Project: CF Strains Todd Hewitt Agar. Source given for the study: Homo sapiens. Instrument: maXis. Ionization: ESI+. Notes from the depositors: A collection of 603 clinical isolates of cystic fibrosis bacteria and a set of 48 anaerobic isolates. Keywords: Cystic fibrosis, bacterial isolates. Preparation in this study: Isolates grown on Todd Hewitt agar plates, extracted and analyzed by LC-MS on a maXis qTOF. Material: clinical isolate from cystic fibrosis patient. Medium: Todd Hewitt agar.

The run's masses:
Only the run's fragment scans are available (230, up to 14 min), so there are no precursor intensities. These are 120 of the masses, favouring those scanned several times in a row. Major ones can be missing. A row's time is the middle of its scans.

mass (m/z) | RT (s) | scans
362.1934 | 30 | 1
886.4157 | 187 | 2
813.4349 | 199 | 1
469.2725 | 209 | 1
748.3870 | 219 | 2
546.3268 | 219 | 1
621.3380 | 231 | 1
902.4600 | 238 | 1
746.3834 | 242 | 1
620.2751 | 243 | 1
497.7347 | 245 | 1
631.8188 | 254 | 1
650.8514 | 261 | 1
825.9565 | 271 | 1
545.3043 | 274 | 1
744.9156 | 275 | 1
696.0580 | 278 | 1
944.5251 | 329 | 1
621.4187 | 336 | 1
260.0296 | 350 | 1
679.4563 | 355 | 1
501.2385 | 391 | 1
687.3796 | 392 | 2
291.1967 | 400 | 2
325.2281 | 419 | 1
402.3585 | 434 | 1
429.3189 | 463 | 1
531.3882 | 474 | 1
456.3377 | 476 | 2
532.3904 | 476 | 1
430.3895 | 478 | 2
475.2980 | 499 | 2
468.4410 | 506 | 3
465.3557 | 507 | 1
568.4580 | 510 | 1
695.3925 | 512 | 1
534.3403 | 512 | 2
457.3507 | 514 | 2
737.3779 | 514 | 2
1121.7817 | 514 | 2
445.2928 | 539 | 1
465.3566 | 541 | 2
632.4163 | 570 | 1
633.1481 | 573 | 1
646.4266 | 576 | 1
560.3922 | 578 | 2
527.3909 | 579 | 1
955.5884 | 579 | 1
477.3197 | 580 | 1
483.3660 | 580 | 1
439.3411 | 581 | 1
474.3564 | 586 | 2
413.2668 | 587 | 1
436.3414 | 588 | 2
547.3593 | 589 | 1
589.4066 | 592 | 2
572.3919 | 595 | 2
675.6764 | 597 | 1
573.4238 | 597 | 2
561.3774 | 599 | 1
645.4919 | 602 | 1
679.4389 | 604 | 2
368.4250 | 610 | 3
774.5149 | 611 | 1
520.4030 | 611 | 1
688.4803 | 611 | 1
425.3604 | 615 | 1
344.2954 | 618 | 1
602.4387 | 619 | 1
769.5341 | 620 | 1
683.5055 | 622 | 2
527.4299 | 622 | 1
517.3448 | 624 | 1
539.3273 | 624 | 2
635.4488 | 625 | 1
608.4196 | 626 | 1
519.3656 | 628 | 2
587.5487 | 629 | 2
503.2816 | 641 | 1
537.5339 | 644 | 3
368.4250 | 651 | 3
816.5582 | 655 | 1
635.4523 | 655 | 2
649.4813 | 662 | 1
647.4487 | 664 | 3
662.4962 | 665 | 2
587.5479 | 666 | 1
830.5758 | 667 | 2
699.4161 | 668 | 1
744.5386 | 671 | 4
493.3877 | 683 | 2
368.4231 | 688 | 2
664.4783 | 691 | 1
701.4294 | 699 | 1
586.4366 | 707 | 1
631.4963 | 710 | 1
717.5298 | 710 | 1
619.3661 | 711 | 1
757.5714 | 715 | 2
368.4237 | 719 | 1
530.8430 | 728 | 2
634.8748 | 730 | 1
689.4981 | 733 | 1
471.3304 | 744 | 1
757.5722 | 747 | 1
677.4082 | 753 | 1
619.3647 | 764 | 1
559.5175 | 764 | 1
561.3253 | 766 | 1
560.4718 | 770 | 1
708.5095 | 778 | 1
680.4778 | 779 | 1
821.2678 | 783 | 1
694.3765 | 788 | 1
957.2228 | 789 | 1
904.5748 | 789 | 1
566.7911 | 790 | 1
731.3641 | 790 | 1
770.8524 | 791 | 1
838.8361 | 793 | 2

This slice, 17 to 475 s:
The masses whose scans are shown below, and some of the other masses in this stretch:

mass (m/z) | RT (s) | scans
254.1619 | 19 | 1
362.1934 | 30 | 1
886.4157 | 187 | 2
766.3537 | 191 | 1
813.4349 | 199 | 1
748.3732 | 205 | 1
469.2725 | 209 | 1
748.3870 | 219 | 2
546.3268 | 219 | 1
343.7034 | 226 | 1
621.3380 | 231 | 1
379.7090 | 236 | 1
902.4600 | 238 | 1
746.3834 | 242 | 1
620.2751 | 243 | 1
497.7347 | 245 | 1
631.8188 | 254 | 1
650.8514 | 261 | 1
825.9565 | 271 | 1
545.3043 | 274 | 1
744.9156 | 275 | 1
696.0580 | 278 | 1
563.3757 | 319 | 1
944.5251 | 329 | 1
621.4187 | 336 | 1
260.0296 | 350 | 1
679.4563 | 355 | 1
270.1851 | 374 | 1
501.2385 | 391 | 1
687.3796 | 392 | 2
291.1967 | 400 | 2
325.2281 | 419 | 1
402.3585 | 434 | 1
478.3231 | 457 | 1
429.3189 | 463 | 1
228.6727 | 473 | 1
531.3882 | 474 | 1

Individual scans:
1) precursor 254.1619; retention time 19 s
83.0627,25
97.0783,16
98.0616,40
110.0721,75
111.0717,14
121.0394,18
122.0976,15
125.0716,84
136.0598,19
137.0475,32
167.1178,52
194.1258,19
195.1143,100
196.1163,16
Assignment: Composition C11H20N5O2+; not identified further. This scan alone may not settle the call.

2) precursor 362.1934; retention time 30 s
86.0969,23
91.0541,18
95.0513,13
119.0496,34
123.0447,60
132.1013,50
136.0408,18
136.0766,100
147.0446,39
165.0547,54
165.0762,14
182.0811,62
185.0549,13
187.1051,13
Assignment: Tentative composition C20H28NO5+. (p = 0.58).
Peak assignments: 182.0811: C9H12NO3+; 165.0762: C6H13O5+; 165.0547: C9H9O3+; 147.0446: C9H7O2+; 132.1013: C6H14NO2+; 123.0447: C7H7O2+; 119.0496: C8H7O+; 91.0541: C7H7+; 86.0969: C5H12N+

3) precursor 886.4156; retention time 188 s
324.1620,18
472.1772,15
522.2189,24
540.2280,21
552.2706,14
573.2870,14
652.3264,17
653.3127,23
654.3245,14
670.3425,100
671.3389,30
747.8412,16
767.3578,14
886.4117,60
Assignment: C37H60N9O16+; most likely C37H59N9O16 as [M+H]+. No structure assigned. This scan alone may not settle the call. (p = 0.74)

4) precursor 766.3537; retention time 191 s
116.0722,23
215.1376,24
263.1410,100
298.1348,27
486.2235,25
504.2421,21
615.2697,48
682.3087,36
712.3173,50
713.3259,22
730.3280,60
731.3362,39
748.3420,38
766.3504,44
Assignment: Mass differences fit H2O to 748.3420, 2 H2O to 730.3280, 3 H2O to 712.3173.

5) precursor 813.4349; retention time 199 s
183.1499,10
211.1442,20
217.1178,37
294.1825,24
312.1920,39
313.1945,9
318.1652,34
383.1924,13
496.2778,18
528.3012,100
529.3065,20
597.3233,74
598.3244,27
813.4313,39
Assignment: C36H61N8O13+; most likely C36H60N8O13 as [M+H]+. No structure assigned. (p = 0.79).
Peak assignments: 813.4313: C36H61N8O13+ precursor; 211.1442: C11H19N2O2+; 183.1499: C10H19N2O+

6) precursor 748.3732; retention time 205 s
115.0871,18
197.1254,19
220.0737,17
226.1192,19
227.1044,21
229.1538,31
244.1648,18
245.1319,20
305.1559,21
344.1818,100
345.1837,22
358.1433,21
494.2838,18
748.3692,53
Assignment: Tentative composition C35H54N7O9S+. This scan alone may not settle the call. (p = 0.64).
Candidates for C35H53N7O9S [M+H]+, with the chance of each: CSCCC(NC(=O)C(N)CCC(=O)O)C(=O)N1CCCC1C(=O)NC(Cc1ccccc1)C(=O)N1CCCC1C(=O)NC(CCCCN)C(=O)O, p=0.40; something else, p=0.60
Peak assignments: 748.3692: C35H54N7O9S+ precursor; 244.1648: C11H22N3O3+; 229.1538: C11H21N2O3+; 197.1254: C5H17N4O4+; 115.0871: C5H11N2O+

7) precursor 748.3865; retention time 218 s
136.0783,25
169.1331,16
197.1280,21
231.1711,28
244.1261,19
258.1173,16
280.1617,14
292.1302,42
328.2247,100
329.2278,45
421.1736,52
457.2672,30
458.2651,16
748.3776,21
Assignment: C35H54N7O11+; most likely C35H53N7O11 as [M+H]+. No structure assigned. (p = 0.90).
Candidates for C35H53N7O11 [M+H]+, with the chance of each: CC(C)CC(NC(=O)C(NC(=O)C1CCCN1C(=O)C(CCC(=O)O)NC(=O)C(CCC(N)=O)NC(=O)C(N)Cc1ccc(O)cc1)C(C)C)C(=O)O, p=0.51; something else, p=0.49
Peak assignments: 748.3776: C35H54N7O11+ precursor; 280.1617: C9H22N5O5+; 244.1261: C5H18N5O6+; 231.1711: C11H23N2O3+; 197.1280: C10H17N2O2+; 169.1331: C9H17N2O+

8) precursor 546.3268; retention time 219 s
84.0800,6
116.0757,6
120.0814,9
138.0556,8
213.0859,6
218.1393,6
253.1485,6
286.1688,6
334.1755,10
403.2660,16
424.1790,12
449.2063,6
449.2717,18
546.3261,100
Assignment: By mass alone: 138.0556 C7H8NO2+, 120.0814 C8H10N+, 84.0800 C5H10N+.

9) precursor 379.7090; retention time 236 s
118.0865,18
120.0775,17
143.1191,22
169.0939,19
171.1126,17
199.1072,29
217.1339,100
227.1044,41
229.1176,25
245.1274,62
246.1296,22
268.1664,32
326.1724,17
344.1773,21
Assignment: By mass alone: 118.0865 C5H12NO2+.

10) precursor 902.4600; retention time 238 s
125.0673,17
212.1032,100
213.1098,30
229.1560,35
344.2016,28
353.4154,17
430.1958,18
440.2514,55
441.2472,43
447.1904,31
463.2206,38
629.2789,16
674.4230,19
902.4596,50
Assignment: C42H64N9O13+; most likely C42H63N9O13 as [M+H]+. No structure assigned. This scan alone may not settle the call. (p = 0.91).
Candidates for C42H63N9O13 [M+H]+, with the chance of each: CCC(C)C(NC(=O)C1CCCN1C(=O)C(CC(N)=O)NC(=O)C1CCCN1C(=O)C(NC(=O)C(CC(=O)O)NC(=O)C(CO)NC(=O)C(N)Cc1ccccc1)C(C)CC)C(=O)O, p=0.25; something else, p=0.75
Peak assignments: 902.4596: C42H64N9O13+ precursor; 353.4154: C25H53+; 212.1032: C9H14N3O3+

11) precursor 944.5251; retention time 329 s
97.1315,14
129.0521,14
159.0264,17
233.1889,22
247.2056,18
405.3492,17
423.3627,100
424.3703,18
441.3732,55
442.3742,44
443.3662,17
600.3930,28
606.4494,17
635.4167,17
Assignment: Tentative composition C47H78NO18+. (p = 0.72).
Peak assignments: 635.4167: C36H59O9+; 606.4494: C39H60NO4+; 600.3930: C28H58NO12+; 443.3662: C33H47+; 441.3732: C30H49O2+; 423.3627: C30H47O+; 405.3492: C30H45+; 247.2056: C17H27O+; 233.1889: C16H25O+

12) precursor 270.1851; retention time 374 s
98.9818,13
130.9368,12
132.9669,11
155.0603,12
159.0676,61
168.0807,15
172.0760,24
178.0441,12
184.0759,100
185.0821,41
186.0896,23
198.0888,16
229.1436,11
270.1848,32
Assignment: Ranked ion formulas (unconfirmed): C18H24NO+, score 0.91. The first would be C18H23NO as [M+H]+. Under C18H24NO+: peaks explained: 186.0896 C12H12NO+, 184.0759 C12H10NO+, 172.0760 C11H10NO+, 168.0807 C12H10N+.

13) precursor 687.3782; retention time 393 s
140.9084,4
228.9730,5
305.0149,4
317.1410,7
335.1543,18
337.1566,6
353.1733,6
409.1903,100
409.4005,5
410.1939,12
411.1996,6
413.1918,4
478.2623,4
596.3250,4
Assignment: Ranked ion formulas (unconfirmed): C35H61O9P2+, score 0.10.

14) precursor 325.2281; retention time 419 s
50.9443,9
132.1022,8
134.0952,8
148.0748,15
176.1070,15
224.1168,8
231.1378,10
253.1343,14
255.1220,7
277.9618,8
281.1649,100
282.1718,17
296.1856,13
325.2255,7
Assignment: Tentative composition C21H29N2O+. (p = 0.76).
Peak assignments: 325.2255: C21H29N2O+ precursor; 281.1649: C18H21N2O+ (loss of C3H8); 253.1343: C16H17N2O+ (loss of C5H12); 176.1070: C11H14NO+; 148.0748: C9H10NO+; 134.0952: C9H12N+

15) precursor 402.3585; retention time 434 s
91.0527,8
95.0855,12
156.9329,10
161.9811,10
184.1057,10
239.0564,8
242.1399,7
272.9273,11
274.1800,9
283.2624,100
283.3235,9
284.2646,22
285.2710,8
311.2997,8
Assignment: Tentative composition C23H48NO4+. (p = 0.62).
Peak assignments: 283.2624: C18H35O2+; 95.0855: C7H11+; 91.0527: C7H7+

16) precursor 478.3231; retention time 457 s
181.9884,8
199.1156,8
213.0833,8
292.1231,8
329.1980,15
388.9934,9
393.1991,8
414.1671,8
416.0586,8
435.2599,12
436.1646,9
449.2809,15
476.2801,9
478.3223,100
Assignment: Tentative composition C33H40N3+. This scan alone may not settle the call.

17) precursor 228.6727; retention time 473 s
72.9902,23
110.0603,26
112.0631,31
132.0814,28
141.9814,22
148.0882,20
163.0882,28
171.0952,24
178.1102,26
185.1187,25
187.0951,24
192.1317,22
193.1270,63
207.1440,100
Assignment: Not annotated.

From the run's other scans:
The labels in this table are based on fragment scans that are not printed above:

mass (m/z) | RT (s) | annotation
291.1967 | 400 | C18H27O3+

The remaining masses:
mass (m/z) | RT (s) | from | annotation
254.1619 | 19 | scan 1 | probably C11H20N5O2+
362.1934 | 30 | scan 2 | tentatively C20H28NO5+
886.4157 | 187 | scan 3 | probably C37H59N9O16 [M+H]+
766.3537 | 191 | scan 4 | not assigned
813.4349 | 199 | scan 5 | probably C36H60N8O13 [M+H]+
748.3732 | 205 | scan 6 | tentatively C35H54N7O9S+
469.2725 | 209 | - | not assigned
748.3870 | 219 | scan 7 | probably C35H53N7O11 [M+H]+
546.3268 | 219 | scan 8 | not assigned
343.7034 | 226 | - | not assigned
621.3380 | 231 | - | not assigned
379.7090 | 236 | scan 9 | not assigned
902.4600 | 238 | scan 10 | probably C42H63N9O13 [M+H]+
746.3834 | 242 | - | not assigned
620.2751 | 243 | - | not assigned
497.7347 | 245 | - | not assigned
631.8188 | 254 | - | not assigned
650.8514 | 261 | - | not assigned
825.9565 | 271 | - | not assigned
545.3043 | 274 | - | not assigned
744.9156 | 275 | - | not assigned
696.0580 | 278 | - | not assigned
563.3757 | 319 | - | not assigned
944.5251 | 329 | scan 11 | tentatively C47H78NO18+
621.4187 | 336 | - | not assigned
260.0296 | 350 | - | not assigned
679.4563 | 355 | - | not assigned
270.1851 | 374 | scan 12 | not assigned
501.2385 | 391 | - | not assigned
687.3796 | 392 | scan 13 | not assigned
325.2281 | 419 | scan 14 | tentatively C21H29N2O+
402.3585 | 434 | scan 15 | tentatively C23H48NO4+
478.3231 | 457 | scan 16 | tentatively C33H40N3+
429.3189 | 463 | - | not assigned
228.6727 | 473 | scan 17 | not assigned
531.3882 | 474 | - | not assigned